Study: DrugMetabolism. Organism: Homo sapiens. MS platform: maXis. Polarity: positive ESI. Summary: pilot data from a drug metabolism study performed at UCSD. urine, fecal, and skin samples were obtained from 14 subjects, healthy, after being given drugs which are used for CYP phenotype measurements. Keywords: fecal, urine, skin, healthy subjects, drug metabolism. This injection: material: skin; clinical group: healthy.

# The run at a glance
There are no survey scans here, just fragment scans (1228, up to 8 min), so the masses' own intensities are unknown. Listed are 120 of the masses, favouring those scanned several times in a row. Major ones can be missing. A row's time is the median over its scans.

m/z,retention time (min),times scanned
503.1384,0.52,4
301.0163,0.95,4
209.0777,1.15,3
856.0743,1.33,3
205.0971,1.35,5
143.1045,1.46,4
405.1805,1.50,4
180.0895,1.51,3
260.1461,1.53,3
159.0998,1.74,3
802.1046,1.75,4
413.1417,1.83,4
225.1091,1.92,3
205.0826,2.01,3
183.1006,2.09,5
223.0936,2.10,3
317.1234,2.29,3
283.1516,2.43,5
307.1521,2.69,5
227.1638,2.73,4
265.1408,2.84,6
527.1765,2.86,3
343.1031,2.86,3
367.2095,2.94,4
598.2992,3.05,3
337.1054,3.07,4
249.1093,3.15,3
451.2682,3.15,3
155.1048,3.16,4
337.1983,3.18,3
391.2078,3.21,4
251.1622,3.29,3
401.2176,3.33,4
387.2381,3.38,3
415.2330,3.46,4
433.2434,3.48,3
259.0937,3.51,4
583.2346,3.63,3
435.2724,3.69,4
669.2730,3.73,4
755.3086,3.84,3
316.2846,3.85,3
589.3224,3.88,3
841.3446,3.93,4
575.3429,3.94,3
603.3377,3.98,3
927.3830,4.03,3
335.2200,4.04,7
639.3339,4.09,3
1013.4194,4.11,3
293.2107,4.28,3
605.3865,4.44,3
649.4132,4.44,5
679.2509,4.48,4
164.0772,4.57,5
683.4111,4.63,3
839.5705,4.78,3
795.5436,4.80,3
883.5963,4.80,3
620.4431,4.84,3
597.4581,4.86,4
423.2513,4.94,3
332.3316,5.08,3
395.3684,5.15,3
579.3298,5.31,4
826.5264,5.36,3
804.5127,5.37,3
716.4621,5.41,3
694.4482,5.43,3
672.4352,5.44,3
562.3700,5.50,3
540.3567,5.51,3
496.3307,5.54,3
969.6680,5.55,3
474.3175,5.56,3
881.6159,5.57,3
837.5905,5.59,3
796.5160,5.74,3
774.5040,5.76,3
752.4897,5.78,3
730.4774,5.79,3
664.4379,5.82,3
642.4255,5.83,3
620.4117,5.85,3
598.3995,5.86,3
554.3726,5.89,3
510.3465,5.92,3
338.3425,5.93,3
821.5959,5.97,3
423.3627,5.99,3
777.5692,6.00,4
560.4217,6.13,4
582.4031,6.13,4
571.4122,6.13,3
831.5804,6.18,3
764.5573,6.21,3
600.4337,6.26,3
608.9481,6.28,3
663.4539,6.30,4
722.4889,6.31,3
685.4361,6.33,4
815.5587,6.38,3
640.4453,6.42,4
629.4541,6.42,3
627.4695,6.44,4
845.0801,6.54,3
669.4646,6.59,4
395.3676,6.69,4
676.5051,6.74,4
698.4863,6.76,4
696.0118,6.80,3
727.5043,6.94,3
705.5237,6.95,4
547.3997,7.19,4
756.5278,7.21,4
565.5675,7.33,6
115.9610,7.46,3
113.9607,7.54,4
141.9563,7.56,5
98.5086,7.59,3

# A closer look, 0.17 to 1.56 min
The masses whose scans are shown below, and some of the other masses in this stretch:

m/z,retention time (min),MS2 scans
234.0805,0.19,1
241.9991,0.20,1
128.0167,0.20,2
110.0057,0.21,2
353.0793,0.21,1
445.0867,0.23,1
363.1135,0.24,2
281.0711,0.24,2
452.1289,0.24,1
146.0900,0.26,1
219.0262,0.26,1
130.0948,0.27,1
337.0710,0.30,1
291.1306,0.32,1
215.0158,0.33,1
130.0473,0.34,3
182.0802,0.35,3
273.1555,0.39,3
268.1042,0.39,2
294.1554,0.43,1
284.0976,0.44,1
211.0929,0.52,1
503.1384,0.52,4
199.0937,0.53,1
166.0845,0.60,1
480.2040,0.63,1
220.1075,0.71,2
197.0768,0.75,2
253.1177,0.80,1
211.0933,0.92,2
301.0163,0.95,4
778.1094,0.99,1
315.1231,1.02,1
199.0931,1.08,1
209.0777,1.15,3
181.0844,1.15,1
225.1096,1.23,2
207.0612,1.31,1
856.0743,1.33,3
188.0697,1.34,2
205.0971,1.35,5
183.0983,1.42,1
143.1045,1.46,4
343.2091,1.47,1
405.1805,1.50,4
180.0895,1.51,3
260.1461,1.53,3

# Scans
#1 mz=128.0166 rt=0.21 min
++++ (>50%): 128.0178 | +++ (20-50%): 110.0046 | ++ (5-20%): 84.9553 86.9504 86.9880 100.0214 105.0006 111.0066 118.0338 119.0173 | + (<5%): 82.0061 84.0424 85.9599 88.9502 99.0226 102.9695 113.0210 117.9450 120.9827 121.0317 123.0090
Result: Mass differences fit H2O to 110.0046, CO to 100.0214. Formula: undetermined. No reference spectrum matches.

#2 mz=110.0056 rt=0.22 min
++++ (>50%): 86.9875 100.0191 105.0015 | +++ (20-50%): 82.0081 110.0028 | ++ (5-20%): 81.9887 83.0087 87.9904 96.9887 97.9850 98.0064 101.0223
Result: The ion is C5H4NS+. This ion alone may not settle the call. Some main peaks are unassigned, so the spectrum may be mixed.

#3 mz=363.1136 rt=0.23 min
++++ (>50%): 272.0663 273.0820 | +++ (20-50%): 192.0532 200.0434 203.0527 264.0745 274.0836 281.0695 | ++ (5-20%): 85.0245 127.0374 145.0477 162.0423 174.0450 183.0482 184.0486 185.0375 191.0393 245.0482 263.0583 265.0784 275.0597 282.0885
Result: Mass differences fit C6H12O6 to 183.0482. Ranked ion formulas (unconfirmed): C16H19N4O4S+, score 0.14. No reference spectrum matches.

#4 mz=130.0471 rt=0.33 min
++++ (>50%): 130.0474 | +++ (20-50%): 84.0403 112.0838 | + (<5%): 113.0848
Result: The ion is C3H9NNaO3+. This scan alone may not settle the call.

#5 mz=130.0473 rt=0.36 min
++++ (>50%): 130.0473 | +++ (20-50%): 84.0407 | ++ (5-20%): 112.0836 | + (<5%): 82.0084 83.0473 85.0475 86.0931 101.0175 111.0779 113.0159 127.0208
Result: The ion is C3H9NNaO3+. This scan alone may not settle the call. Estimated probability 0.94.
Peaks:
m/z 84.0407 C2H7NNaO+ (CH2O2 lost)
m/z 130.0473 C3H9NNaO3+ precursor

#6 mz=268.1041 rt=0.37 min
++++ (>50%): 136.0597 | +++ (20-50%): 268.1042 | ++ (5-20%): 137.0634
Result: [M+H]+ of C10H13N5O4, probably Adenosine, Nc1ncnc2c1ncn2C1OC(CO)C(O)C1O. Estimated probability 0.75.
Candidates for C10H13N5O4 [M+H]+, with the chance of each:
Adenosine, Nc1ncnc2c1ncn2C1OC(CO)C(O)C1O: 75%
not listed: 25%

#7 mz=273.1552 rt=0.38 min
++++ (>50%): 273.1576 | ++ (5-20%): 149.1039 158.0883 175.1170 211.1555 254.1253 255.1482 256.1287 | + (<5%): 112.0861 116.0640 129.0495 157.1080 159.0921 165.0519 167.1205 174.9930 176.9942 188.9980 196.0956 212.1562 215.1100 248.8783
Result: Ion formula probably C11H21N4O4+.

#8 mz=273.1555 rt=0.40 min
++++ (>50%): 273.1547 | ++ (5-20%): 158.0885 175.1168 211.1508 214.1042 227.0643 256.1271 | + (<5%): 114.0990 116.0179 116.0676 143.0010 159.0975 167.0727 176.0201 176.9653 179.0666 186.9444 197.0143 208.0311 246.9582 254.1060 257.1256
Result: Ion formula probably C11H21N4O4+. This ion alone may not settle the call.

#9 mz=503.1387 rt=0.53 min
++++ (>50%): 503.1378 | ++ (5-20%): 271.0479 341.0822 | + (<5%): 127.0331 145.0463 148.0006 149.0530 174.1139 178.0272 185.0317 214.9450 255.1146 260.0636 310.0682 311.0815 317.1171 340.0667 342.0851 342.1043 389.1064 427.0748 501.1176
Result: Mass differences fit C6H10O5 to 341.0822. Formula: undetermined. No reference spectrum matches.

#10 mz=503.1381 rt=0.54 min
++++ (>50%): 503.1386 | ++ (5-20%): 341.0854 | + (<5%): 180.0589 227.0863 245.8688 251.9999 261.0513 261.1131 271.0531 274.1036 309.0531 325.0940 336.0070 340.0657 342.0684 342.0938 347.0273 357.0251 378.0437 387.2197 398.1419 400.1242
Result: Mass differences fit C6H10O5 to 341.0854. Formula: undetermined. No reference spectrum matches.

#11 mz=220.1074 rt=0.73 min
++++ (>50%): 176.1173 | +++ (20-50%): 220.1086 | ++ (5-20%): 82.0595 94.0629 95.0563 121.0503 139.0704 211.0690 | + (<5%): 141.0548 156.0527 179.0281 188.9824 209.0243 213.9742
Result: Ion formula probably C11H14N3O2+. This spectrum alone may not be enough to confirm it. Estimated probability 0.58.
Peaks:
m/z 176.1173 C10H14N3+ (CO2 lost)
m/z 220.1086 C11H14N3O2+ precursor

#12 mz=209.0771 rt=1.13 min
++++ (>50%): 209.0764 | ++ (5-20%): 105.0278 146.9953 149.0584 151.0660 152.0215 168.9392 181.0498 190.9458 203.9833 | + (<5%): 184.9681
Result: Ion formula probably C9H14NaO4+. This scan alone may not settle the call.

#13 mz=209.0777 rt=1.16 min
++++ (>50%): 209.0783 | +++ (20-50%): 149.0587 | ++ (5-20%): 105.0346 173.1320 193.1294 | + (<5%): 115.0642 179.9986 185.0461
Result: Ion formula probably C9H14NaO4+. This scan alone may not settle the call. Estimated probability 0.72.
Peaks:
m/z 105.0346 C7H5O+
m/z 149.0587 C9H9O2+
m/z 209.0783 C9H14NaO4+ precursor

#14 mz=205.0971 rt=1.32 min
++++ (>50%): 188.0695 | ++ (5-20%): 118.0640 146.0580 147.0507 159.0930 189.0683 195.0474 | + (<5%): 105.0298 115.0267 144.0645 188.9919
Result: [M+H]+ of C11H12N2O2, probably Tryptophan, NC(Cc1c[nH]c2ccccc12)C(=O)O. Estimated probability 0.72. Likely class: Indoles and derivatives. This scan alone may not settle the call.
Peaks:
m/z 118.0640 C8H8N+ from *c1c[nH]c2ccccc12
m/z 146.0580 C9H8NO+ (C2H5NO lost)
m/z 188.0695 C11H10NO2+ (NH3 lost)
Candidates for C11H12N2O2 [M+H]+, with the chance of each:
Tryptophan, NC(Cc1c[nH]c2ccccc12)C(=O)O: 72%
not listed: 28%

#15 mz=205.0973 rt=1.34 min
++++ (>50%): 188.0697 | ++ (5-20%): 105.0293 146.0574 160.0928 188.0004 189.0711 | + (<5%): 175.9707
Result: [M+H]+ of C11H12N2O2, probably Tryptophan, NC(Cc1c[nH]c2ccccc12)C(=O)O. Estimated probability 0.72. Likely class: Indoles and derivatives. This scan alone may not settle the call.
Peaks:
m/z 188.0697 C11H10NO2+ (NH3 lost)
Candidates for C11H12N2O2 [M+H]+, with the chance of each:
Tryptophan, NC(Cc1c[nH]c2ccccc12)C(=O)O: 72%
not listed: 28%

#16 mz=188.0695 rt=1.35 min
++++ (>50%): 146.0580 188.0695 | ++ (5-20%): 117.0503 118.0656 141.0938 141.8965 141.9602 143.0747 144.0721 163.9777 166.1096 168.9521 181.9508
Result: Elutes with scan 14, and the two masses fit one molecule, C11H12N2O2, as [M+H]+ there and [M+H-NH3]+ here. That would make the ion C11H10NO2+.

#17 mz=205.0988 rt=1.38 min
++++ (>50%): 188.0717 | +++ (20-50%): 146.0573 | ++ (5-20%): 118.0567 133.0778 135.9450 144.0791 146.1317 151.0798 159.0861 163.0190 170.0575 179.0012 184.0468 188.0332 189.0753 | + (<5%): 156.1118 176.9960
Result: [M+H]+ of C11H12N2O2, probably Tryptophan, NC(Cc1c[nH]c2ccccc12)C(=O)O. Estimated probability 0.86. Likely class: Indoles and derivatives. This scan alone may not settle the call.
Peaks:
m/z 144.0791 C10H10N+ (CH3NO2 lost)
m/z 170.0575 C11H8NO+ (H2O + NH3 lost)
m/z 188.0717 C11H10NO2+ (NH3 lost)
Candidates for C11H12N2O2 [M+H]+, with the chance of each:
Tryptophan, NC(Cc1c[nH]c2ccccc12)C(=O)O: 86%
not listed: 14%

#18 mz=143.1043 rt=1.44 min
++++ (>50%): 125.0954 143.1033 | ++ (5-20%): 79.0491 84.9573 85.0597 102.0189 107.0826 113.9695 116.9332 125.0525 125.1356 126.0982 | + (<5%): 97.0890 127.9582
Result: Ion formula probably C6H16NaO2+. This ion alone may not settle the call.

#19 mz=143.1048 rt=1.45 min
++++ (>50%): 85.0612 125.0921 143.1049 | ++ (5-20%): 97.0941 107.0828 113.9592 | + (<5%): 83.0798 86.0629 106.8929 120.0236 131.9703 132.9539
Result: Ion formula probably C6H16NaO2+. This ion alone may not settle the call. Estimated probability 0.76.
Peaks:
m/z 125.0921 C6H14NaO+ (H2O lost)
m/z 143.1049 C6H16NaO2+ precursor

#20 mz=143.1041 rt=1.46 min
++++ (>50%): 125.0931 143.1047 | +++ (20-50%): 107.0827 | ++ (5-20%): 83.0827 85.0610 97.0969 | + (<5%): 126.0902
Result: Ion formula probably C6H16NaO2+. This ion alone may not settle the call. Estimated probability 0.86.
Peaks:
m/z 125.0931 C6H14NaO+ (H2O lost)
m/z 143.1047 C6H16NaO2+ precursor

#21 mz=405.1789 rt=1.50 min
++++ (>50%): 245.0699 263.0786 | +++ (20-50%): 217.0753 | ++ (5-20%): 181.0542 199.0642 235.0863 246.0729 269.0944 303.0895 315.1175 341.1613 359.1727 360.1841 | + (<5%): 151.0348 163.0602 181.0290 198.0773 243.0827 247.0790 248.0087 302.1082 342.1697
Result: Ion formula probably C24H25N2O4+. This scan alone may not settle the call. Estimated probability 0.75.
Peaks:
m/z 217.0753 C15H9N2+
m/z 235.0863 C15H11N2O+
m/z 245.0699 C16H9N2O+
m/z 263.0786 C16H11N2O2+
m/z 269.0944 C20H13O+
m/z 341.1613 C23H21N2O+ (CH2O2 + H2O lost)
m/z 359.1727 C23H23N2O2+ (CH2O2 lost)

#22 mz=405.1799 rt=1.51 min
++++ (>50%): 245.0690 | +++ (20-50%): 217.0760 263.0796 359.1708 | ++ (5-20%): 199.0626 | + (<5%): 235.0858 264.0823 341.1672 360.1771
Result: Ion formula probably C24H25N2O4+. This scan alone may not settle the call. Estimated probability 0.76.
Peaks:
m/z 217.0760 C15H9N2+
m/z 235.0858 C15H11N2O+
m/z 245.0690 C16H9N2O+
m/z 263.0796 C16H11N2O2+
m/z 359.1708 C23H23N2O2+ (CH2O2 lost)

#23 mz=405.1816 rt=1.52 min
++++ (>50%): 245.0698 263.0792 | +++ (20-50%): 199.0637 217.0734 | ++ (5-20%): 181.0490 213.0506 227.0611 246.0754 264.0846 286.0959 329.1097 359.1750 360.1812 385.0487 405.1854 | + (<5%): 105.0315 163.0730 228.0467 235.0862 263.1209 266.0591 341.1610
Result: Ion formula probably C24H25N2O4+. This scan alone may not settle the call. Estimated probability 0.74.
Peaks:
m/z 105.0315 C7H5O+
m/z 163.0730 C10H11O2+
m/z 181.0490 C9H9O4+
m/z 217.0734 C15H9N2+
m/z 235.0862 C15H11N2O+
m/z 245.0698 C16H9N2O+
m/z 263.0792 C16H11N2O2+
m/z 359.1750 C23H23N2O2+ (CH2O2 lost)

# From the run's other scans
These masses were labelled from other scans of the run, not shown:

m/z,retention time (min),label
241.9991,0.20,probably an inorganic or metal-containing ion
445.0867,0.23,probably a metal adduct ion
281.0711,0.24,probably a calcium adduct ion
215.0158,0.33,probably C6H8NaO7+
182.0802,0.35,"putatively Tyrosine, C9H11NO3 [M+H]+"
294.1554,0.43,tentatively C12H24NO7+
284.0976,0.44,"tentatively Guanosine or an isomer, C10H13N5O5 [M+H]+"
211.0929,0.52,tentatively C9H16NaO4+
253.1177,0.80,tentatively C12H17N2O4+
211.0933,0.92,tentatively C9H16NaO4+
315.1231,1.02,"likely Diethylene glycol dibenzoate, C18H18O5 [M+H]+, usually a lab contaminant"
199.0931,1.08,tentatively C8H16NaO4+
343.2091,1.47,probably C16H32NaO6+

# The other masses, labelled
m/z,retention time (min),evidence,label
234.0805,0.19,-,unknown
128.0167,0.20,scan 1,unknown
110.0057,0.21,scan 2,probably C5H4NS+ (the spectrum may be mixed)
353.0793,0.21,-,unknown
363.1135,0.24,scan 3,unknown
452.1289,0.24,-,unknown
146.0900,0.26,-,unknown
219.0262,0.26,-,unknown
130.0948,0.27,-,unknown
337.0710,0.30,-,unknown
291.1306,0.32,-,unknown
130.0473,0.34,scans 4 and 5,probably C3H9NNaO3+
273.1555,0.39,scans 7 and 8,tentatively C11H21N4O4+
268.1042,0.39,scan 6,"likely Adenosine, C10H13N5O4 [M+H]+"
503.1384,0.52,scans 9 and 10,unknown
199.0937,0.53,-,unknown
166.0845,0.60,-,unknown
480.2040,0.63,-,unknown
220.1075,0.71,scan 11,tentatively C11H14N3O2+
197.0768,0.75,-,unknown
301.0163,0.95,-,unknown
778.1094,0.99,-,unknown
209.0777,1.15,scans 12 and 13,tentatively C9H14NaO4+
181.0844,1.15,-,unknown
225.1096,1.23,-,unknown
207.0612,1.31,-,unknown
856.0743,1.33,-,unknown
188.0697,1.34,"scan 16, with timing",probably [M+H-NH3]+ of the molecule that gives 205.0971 (likely Tryptophan)
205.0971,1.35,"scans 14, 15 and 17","likely Tryptophan, C11H12N2O2 [M+H]+"
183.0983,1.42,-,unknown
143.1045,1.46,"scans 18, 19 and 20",tentatively C6H16NaO2+
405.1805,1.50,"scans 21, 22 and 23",tentatively C24H25N2O4+
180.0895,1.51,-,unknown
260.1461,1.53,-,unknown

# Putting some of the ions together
- At 1.35 min, 2 masses probably come from one molecule, likely Tryptophan (C11H12N2O2): 205.0971 [M+H]+ and 188.0697 [M+H-NH3]+.